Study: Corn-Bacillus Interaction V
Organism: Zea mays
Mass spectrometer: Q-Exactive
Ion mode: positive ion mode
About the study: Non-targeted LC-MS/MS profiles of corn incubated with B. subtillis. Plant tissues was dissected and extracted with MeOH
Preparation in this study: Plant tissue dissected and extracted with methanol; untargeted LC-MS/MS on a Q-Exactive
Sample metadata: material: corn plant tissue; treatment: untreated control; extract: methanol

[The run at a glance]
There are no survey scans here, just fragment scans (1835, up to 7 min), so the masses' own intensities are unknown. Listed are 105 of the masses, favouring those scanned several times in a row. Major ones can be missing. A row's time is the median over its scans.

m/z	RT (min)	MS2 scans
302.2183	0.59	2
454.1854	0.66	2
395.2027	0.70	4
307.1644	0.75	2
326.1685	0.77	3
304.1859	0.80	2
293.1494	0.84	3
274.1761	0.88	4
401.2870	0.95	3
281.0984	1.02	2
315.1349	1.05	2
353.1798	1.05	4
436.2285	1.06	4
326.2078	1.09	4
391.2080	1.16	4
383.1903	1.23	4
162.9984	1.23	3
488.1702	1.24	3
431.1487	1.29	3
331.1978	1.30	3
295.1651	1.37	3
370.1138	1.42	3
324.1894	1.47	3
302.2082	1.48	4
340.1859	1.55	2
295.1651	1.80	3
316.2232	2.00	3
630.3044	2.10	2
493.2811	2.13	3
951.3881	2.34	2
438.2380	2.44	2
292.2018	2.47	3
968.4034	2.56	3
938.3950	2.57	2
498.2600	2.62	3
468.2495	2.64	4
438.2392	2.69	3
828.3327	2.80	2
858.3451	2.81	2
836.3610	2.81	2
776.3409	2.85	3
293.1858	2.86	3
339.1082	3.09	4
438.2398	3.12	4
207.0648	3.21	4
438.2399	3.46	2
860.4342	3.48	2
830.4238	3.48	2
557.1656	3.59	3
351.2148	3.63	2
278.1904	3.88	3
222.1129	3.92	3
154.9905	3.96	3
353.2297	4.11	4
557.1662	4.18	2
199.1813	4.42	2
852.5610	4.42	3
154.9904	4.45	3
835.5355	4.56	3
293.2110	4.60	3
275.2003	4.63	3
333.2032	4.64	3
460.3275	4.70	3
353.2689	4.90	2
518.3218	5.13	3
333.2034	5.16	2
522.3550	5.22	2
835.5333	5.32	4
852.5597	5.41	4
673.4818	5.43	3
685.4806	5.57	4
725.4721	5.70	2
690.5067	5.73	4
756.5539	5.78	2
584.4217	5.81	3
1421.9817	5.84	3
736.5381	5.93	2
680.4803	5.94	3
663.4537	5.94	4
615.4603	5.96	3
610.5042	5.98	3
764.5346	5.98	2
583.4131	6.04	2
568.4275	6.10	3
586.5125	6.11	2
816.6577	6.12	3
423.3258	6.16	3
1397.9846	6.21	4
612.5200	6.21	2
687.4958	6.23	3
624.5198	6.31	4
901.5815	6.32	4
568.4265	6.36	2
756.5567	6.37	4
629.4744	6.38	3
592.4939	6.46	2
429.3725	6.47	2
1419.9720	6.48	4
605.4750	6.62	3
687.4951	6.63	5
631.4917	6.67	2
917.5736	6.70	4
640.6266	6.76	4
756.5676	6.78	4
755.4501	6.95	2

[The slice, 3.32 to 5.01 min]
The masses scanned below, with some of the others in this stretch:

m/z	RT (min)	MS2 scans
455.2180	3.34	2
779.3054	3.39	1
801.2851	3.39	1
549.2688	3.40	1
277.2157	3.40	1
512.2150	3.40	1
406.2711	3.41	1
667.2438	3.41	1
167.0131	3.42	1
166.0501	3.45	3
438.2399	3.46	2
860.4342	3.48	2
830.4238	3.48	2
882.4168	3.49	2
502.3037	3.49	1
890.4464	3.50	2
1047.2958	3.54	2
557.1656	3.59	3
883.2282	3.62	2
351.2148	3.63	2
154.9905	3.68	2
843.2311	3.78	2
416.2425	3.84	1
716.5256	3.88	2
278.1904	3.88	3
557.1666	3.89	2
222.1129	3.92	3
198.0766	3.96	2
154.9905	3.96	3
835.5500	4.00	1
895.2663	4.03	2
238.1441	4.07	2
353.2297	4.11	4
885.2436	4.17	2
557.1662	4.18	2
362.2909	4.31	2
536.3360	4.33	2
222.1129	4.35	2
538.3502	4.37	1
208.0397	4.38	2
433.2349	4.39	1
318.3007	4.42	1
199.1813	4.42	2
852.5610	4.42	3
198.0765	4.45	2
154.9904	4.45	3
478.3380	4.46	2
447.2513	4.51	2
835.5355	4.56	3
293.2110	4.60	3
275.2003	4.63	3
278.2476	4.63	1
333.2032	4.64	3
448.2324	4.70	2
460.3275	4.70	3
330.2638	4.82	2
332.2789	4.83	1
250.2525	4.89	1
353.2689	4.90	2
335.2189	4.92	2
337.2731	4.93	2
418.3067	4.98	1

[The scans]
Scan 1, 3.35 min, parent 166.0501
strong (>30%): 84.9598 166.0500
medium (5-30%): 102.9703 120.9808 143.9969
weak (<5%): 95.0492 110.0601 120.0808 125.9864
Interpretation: Probably not a sample metabolite as such: calcium adduct ion, CaC2H12N3O3+. Confidence 0.59.

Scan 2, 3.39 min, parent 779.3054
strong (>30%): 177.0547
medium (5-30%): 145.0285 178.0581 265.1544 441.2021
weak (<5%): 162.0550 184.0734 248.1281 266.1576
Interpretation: Ion C40H47N2O14+, likely [M+H]+ of C40H46N2O14; structure open. Confidence 0.88. Likely class: Cinnamic acids and derivatives.
Assigned peaks:
  441.2021 C24H29N2O6+
  265.1544 C14H21N2O3+
  177.0547 C10H9O3+
  145.0285 C9H5O2+

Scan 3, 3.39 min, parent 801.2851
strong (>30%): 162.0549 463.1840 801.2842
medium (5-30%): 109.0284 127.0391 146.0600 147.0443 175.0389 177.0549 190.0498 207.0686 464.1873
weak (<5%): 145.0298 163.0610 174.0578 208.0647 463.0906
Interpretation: Appears at about the same time as scan 2, and together they fit one molecule, C40H46N2O14, as [M+H]+ there and [M+Na]+ here. The ion is then C40H46N2NaO14+.
Assigned peaks:
  801.2842 C40H46N2NaO14+ precursor
  207.0686 C14H9NO+•
  190.0498 C10H8NO3+
  177.0549 C10H9O3+
  175.0389 C10H7O3+
  162.0549 C9H8NO2+
  147.0443 C9H7O2+
  146.0600 C9H8NO+
  127.0391 C6H7O3+
  109.0284 C6H5O2+

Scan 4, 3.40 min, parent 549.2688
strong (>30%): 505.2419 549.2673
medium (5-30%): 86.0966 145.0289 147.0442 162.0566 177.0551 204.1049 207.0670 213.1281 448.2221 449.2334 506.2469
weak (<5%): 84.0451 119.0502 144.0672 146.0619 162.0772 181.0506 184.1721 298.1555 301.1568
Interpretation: Ion C28H38N4NaO6+, likely [M+Na]+ of C28H38N4O6; structure open. Another ion of the same compound would help confirm this. Confidence 0.76.
Assigned peaks:
  549.2673 C28H38N4NaO6+ precursor
  213.1281 C15H17O+
  207.0670 C12H7N4+
  177.0551 C10H9O3+
  162.0772 C6H12NO4+
  147.0442 C9H7O2+
  145.0289 C9H5O2+
  119.0502 C8H7O+
  86.0966 C5H12N+
  84.0451 C4H6NO+

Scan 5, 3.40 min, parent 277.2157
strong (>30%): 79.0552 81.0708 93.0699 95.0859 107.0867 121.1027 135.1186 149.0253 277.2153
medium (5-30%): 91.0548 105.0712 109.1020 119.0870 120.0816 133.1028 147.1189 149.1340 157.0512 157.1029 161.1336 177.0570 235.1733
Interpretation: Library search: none. Candidate ion formulas, none certain: C18H29O2+ 0.63. Under C18H29O2+: assigned product ions: 161.1336 C12H17+, 109.1020 C8H13+, 107.0867 C8H11+, 95.0859 C7H11+, 93.0699 C7H9+, 91.0548 C7H7+, 81.0708 C6H9+, 79.0552 C6H7+.

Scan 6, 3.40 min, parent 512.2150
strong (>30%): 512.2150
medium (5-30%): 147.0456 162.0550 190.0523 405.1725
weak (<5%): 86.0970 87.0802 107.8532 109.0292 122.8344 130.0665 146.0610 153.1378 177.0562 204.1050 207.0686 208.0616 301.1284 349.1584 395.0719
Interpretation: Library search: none. No formula scored well. By mass alone: 109.0292 C6H5O2+, 86.0970 C5H12N+.

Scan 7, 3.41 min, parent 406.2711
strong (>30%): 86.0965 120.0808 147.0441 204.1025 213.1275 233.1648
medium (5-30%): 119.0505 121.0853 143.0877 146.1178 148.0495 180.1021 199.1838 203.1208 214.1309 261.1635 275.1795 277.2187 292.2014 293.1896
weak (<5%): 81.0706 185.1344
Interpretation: Ion C22H36N3O4+, likely [M+H]+ of C22H35N3O4; structure open. Confidence 0.86. Likely class: Polypeptides. This scan alone may not settle the call.
Assigned peaks:
  293.1896 C21H25O+
  292.2014 C16H26N3O2+
  275.1795 C21H23+
  261.1635 C20H21+
  233.1648 C14H21N2O+
  213.1275 C15H17O+
  204.1025 C12H14NO2+
  180.1021 C10H14NO2+
  147.0441 C9H7O2+
  146.1178 C7H16NO2+
  120.0808 C8H10N+
  86.0965 C5H12N+
  81.0706 C6H9+

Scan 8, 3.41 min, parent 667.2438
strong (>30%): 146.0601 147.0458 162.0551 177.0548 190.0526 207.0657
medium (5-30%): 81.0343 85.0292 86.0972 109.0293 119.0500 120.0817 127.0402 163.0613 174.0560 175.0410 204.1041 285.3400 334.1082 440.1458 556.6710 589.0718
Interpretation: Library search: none. No formula scored well. By mass alone: 120.0817 C8H10N+, 109.0293 C6H5O2+, 86.0972 C5H12N+, 85.0292 C4H5O2+, 81.0343 C5H5O+.

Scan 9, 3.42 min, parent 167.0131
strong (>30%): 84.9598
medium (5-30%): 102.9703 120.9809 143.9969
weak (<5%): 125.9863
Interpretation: Reads as inorganic or metal-containing ion. Confidence 0.80.

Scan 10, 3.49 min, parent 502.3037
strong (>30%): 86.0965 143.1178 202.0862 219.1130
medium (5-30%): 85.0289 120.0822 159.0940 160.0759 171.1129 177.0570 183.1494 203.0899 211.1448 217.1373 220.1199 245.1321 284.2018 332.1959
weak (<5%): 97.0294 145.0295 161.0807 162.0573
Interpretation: Ion C26H40N5O5+, likely [M+H]+ of C26H39N5O5; structure open. Confidence 0.96. Likely class: Polypeptides.
Assigned peaks:
  332.1959 C18H26N3O3+
  284.2018 C19H26NO+
  245.1321 C19H17+
  220.1199 C10H14N5O+
  219.1130 C12H15N2O2+
  211.1448 C11H19N2O2+
  202.0862 C12H12NO2+
  183.1494 C10H19N2O+
  171.1129 C8H15N2O2+
  160.0759 C10H10NO+
  143.1178 C7H15N2O+
  86.0965 C5H12N+
  85.0289 C4H5O2+

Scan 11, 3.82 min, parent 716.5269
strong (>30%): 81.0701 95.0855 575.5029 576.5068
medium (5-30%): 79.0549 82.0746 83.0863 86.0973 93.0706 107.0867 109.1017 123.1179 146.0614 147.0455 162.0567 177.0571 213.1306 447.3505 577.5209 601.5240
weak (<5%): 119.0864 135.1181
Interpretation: Ion C39H75NO8P+, likely [M+H]+ of C39H74NO8P; structure open. Confidence 0.95. Likely class: Glycerophospholipids.
Assigned peaks:
  577.5209 C37H69O4+
  575.5029 C37H67O4+
  177.0571 C13H7N+•
  123.1179 C9H15+
  119.0864 C9H11+
  109.1017 C8H13+
  107.0867 C8H11+
  95.0855 C7H11+
  93.0706 C7H9+
  86.0973 C5H12N+
  83.0863 C6H11+
  81.0701 C6H9+
  79.0549 C6H7+

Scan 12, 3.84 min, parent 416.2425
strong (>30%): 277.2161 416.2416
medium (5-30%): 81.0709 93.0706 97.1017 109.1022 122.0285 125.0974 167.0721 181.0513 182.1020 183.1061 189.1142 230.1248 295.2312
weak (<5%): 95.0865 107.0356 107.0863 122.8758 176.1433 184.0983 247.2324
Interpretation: Ion formula probably C24H34NO5+. This scan alone may not settle the call. Confidence 0.76.
Assigned peaks:
  416.2416 C24H34NO5+ precursor
  295.2312 C21H29N+•
  277.2161 C18H29O2+
  189.1142 C12H15NO+•
  184.0983 C9H14NO3+
  182.1020 C6H16NO5+
  181.0513 C12H7NO+•
  176.1433 C12H18N+
  167.0721 C12H9N+•
  109.1022 C8H13+
  107.0863 C8H11+
  107.0356 C6H5NO+•
  97.1017 C7H13+
  95.0865 C7H11+
  93.0706 C7H9+
  81.0709 C6H9+

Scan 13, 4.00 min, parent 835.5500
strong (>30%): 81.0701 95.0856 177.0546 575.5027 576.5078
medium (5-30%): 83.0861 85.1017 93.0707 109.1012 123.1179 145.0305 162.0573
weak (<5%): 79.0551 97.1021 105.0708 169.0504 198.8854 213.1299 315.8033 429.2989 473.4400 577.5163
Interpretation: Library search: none. No formula scored well. By mass alone: 123.1179 C9H15+, 109.1012 C8H13+, 95.0856 C7H11+, 93.0707 C7H9+, 85.1017 C6H13+, 83.0861 C6H11+, 81.0701 C6H9+.

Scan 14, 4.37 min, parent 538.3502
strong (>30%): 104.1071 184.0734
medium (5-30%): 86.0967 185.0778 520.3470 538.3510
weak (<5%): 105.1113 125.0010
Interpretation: [M+H]+ of LPC 18:1;O, C26H52NO8P. Confidence 0.91.
Assigned peaks:
  538.3510 C26H53NO8P+ precursor
  184.0734 C5H15NO4P+
  125.0010 C2H6O4P+
  104.1071 C5H14NO+
  86.0967 C5H12N+

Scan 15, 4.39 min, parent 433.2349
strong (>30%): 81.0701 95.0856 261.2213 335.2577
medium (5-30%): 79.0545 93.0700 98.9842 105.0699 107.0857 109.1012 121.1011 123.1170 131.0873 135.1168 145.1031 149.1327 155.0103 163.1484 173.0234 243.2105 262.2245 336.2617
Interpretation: Ion C21H38O7P+, likely [M+H]+ of C21H37O7P; structure open. Confidence 0.95. Likely class: Glycerophospholipids.
Assigned peaks:
  335.2577 C21H35O3+ (loss of H3PO4)
  261.2213 C18H29O+
  243.2105 C18H27+
  163.1484 C12H19+
  155.0103 C3H8O5P+
  149.1327 C11H17+
  135.1168 C10H15+
  123.1170 C9H15+
  121.1011 C9H13+
  109.1012 C8H13+
  107.0857 C8H11+
  105.0699 C8H9+
  98.9842 H4O4P+
  95.0856 C7H11+
  93.0700 C7H9+
  81.0701 C6H9+
  79.0545 C6H7+

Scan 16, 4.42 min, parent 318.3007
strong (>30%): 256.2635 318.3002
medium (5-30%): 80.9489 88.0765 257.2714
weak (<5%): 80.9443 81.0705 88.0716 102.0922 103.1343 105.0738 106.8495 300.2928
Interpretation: Ion formula C18H40NO3+; adduct and structure open. This scan alone may not settle the call. Confidence 0.96.
Assigned peaks:
  318.3002 C18H40NO3+ precursor
  256.2635 C16H34NO+ (loss of C2H6O2)
  102.0922 C5H12NO+
  88.0765 C4H10NO+
  81.0705 C6H9+

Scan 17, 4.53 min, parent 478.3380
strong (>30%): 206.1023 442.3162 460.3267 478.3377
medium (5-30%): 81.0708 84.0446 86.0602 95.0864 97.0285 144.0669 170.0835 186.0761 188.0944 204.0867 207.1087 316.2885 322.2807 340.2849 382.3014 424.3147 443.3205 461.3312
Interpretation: Ion C24H48NO8+, likely [M+H]+ of C24H47NO8; structure open. Confidence 0.94.
Assigned peaks:
  478.3377 C24H48NO8+ precursor
  460.3267 C24H46NO7+ (loss of H2O)
  442.3162 C24H44NO6+ (loss of 2 H2O)
  340.2849 C20H38NO3+
  206.1023 C8H16NO5+
  204.0867 C8H14NO5+
  186.0761 C8H12NO4+
  97.0285 C5H5O2+
  95.0864 C7H11+
  86.0602 C4H8NO+
  84.0446 C4H6NO+
  81.0708 C6H9+

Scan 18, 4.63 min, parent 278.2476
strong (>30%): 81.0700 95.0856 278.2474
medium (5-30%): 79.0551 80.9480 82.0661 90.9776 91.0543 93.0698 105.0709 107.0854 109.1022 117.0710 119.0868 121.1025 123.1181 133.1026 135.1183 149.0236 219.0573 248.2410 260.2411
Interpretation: Ion formula C18H32NO+; adduct and structure open. Confidence 0.95.
Assigned peaks:
  278.2474 C18H32NO+ precursor
  117.0710 C9H9+
  109.1022 C8H13+
  107.0854 C8H11+
  105.0709 C8H9+
  95.0856 C7H11+
  93.0698 C7H9+
  91.0543 C7H7+
  82.0661 C5H8N+
  81.0700 C6H9+
  79.0551 C6H7+

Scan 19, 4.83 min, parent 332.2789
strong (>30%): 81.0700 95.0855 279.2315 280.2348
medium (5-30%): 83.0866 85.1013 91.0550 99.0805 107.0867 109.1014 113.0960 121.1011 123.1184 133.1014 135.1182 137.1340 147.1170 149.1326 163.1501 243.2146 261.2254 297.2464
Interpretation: Ion C18H38NO4+, likely [M+NH4]+ of C18H34O4; structure open. Confidence 0.96.
Assigned peaks:
  279.2315 C18H31O2+ (loss of 2 H2O + NH3)
  149.1326 C11H17+
  147.1170 C11H15+
  133.1014 C10H13+
  121.1011 C9H13+
  113.0960 C7H13O+
  109.1014 C8H13+
  107.0867 C8H11+
  99.0805 C6H11O+
  95.0855 C7H11+
  91.0550 C7H7+
  85.1013 C6H13+
  83.0866 C6H11+
  81.0700 C6H9+

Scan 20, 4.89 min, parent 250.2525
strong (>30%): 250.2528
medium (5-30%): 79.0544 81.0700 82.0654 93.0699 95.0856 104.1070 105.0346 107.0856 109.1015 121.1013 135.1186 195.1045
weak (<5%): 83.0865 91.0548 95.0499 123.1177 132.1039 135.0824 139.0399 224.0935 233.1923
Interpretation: Ion formula C17H32N+; adduct and structure open. Confidence 0.99.
Assigned peaks:
  250.2528 C17H32N+ precursor
  123.1177 C9H15+
  121.1013 C9H13+
  109.1015 C8H13+
  107.0856 C8H11+
  95.0856 C7H11+
  93.0699 C7H9+
  91.0548 C7H7+
  83.0865 C6H11+
  82.0654 C5H8N+
  81.0700 C6H9+
  79.0544 C6H7+

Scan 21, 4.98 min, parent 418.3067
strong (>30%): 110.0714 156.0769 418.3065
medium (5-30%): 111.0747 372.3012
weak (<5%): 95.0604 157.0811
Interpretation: Ion C24H40N3O3+, likely [M+H]+ of C24H39N3O3; structure open. Confidence 0.99. Likely class: Carboxylic acids and derivatives.
Assigned peaks:
  418.3065 C24H40N3O3+ precursor
  372.3012 C23H38N3O+ (loss of CH2O2)
  156.0769 C6H10N3O2+
  110.0714 C5H8N3+
  95.0604 C5H7N2+

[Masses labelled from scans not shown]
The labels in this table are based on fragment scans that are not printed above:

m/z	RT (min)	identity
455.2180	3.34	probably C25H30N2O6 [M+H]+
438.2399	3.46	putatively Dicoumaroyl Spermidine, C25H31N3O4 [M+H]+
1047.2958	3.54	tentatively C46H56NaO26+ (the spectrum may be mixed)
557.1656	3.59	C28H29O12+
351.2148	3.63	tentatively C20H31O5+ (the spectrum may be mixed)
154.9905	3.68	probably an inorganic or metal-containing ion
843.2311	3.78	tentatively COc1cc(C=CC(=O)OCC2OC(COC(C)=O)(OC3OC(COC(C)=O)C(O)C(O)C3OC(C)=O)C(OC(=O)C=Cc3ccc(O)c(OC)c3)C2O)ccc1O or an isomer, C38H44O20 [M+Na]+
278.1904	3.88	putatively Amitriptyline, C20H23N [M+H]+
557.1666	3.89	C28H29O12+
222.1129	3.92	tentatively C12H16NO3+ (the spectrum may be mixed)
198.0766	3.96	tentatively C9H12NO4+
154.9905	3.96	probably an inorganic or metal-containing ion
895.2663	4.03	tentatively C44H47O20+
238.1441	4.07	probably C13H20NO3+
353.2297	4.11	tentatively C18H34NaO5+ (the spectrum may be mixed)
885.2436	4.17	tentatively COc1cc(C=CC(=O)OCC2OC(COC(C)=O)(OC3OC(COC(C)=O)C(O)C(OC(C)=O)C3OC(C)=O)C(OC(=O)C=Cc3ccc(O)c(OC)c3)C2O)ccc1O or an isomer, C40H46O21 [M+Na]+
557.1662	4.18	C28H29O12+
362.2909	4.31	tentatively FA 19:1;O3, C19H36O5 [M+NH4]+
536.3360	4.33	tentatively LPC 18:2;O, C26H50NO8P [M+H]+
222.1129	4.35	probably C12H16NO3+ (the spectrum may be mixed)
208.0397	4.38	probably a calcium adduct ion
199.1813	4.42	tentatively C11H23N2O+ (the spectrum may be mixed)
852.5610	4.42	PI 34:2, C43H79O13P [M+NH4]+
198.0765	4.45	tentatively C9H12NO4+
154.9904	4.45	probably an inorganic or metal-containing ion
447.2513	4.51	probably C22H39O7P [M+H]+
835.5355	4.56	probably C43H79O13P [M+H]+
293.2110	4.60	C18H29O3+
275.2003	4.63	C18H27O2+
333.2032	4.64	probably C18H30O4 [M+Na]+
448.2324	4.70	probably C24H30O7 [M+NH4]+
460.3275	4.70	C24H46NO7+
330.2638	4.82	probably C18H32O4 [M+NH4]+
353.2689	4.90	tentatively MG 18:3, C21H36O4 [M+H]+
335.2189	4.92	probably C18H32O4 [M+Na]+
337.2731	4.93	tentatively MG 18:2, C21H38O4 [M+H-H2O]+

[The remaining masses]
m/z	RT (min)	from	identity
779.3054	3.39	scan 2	probably C40H46N2O14 [M+H]+
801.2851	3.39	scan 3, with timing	probably [M+Na]+ of the molecule that gives 779.3054 (C40H46N2O14)
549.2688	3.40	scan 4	probably C28H38N4O6 [M+Na]+
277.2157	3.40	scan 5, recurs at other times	unknown (perhaps background, or a peak's tail)
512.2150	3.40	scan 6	unknown
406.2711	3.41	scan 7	probably C22H35N3O4 [M+H]+
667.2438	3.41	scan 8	unknown
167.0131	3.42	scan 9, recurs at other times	probably an inorganic or metal-containing ion (perhaps background, or a peak's tail)
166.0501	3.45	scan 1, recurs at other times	probably a calcium adduct ion (perhaps background, or a peak's tail)
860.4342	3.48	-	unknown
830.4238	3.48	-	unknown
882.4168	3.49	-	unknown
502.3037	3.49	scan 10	probably C26H39N5O5 [M+H]+
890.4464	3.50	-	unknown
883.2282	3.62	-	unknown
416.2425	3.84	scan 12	tentatively C24H34NO5+
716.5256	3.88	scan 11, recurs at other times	probably C39H74NO8P [M+H]+ (perhaps background, or a peak's tail)
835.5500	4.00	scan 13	unknown
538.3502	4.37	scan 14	LPC 18:1;O, C26H52NO8P [M+H]+
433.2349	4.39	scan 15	probably C21H37O7P [M+H]+
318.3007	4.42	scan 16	probably C18H40NO3+
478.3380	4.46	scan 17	probably C24H47NO8 [M+H]+
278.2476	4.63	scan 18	C18H32NO+
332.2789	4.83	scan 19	probably C18H34O4 [M+NH4]+
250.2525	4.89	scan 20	C17H32N+
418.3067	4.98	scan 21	probably C24H39N3O3 [M+H]+

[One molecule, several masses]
- At 3.39 min, 2 masses probably come from one molecule, C40H46N2O14: 779.3054 [M+H]+ and 801.2851 [M+Na]+.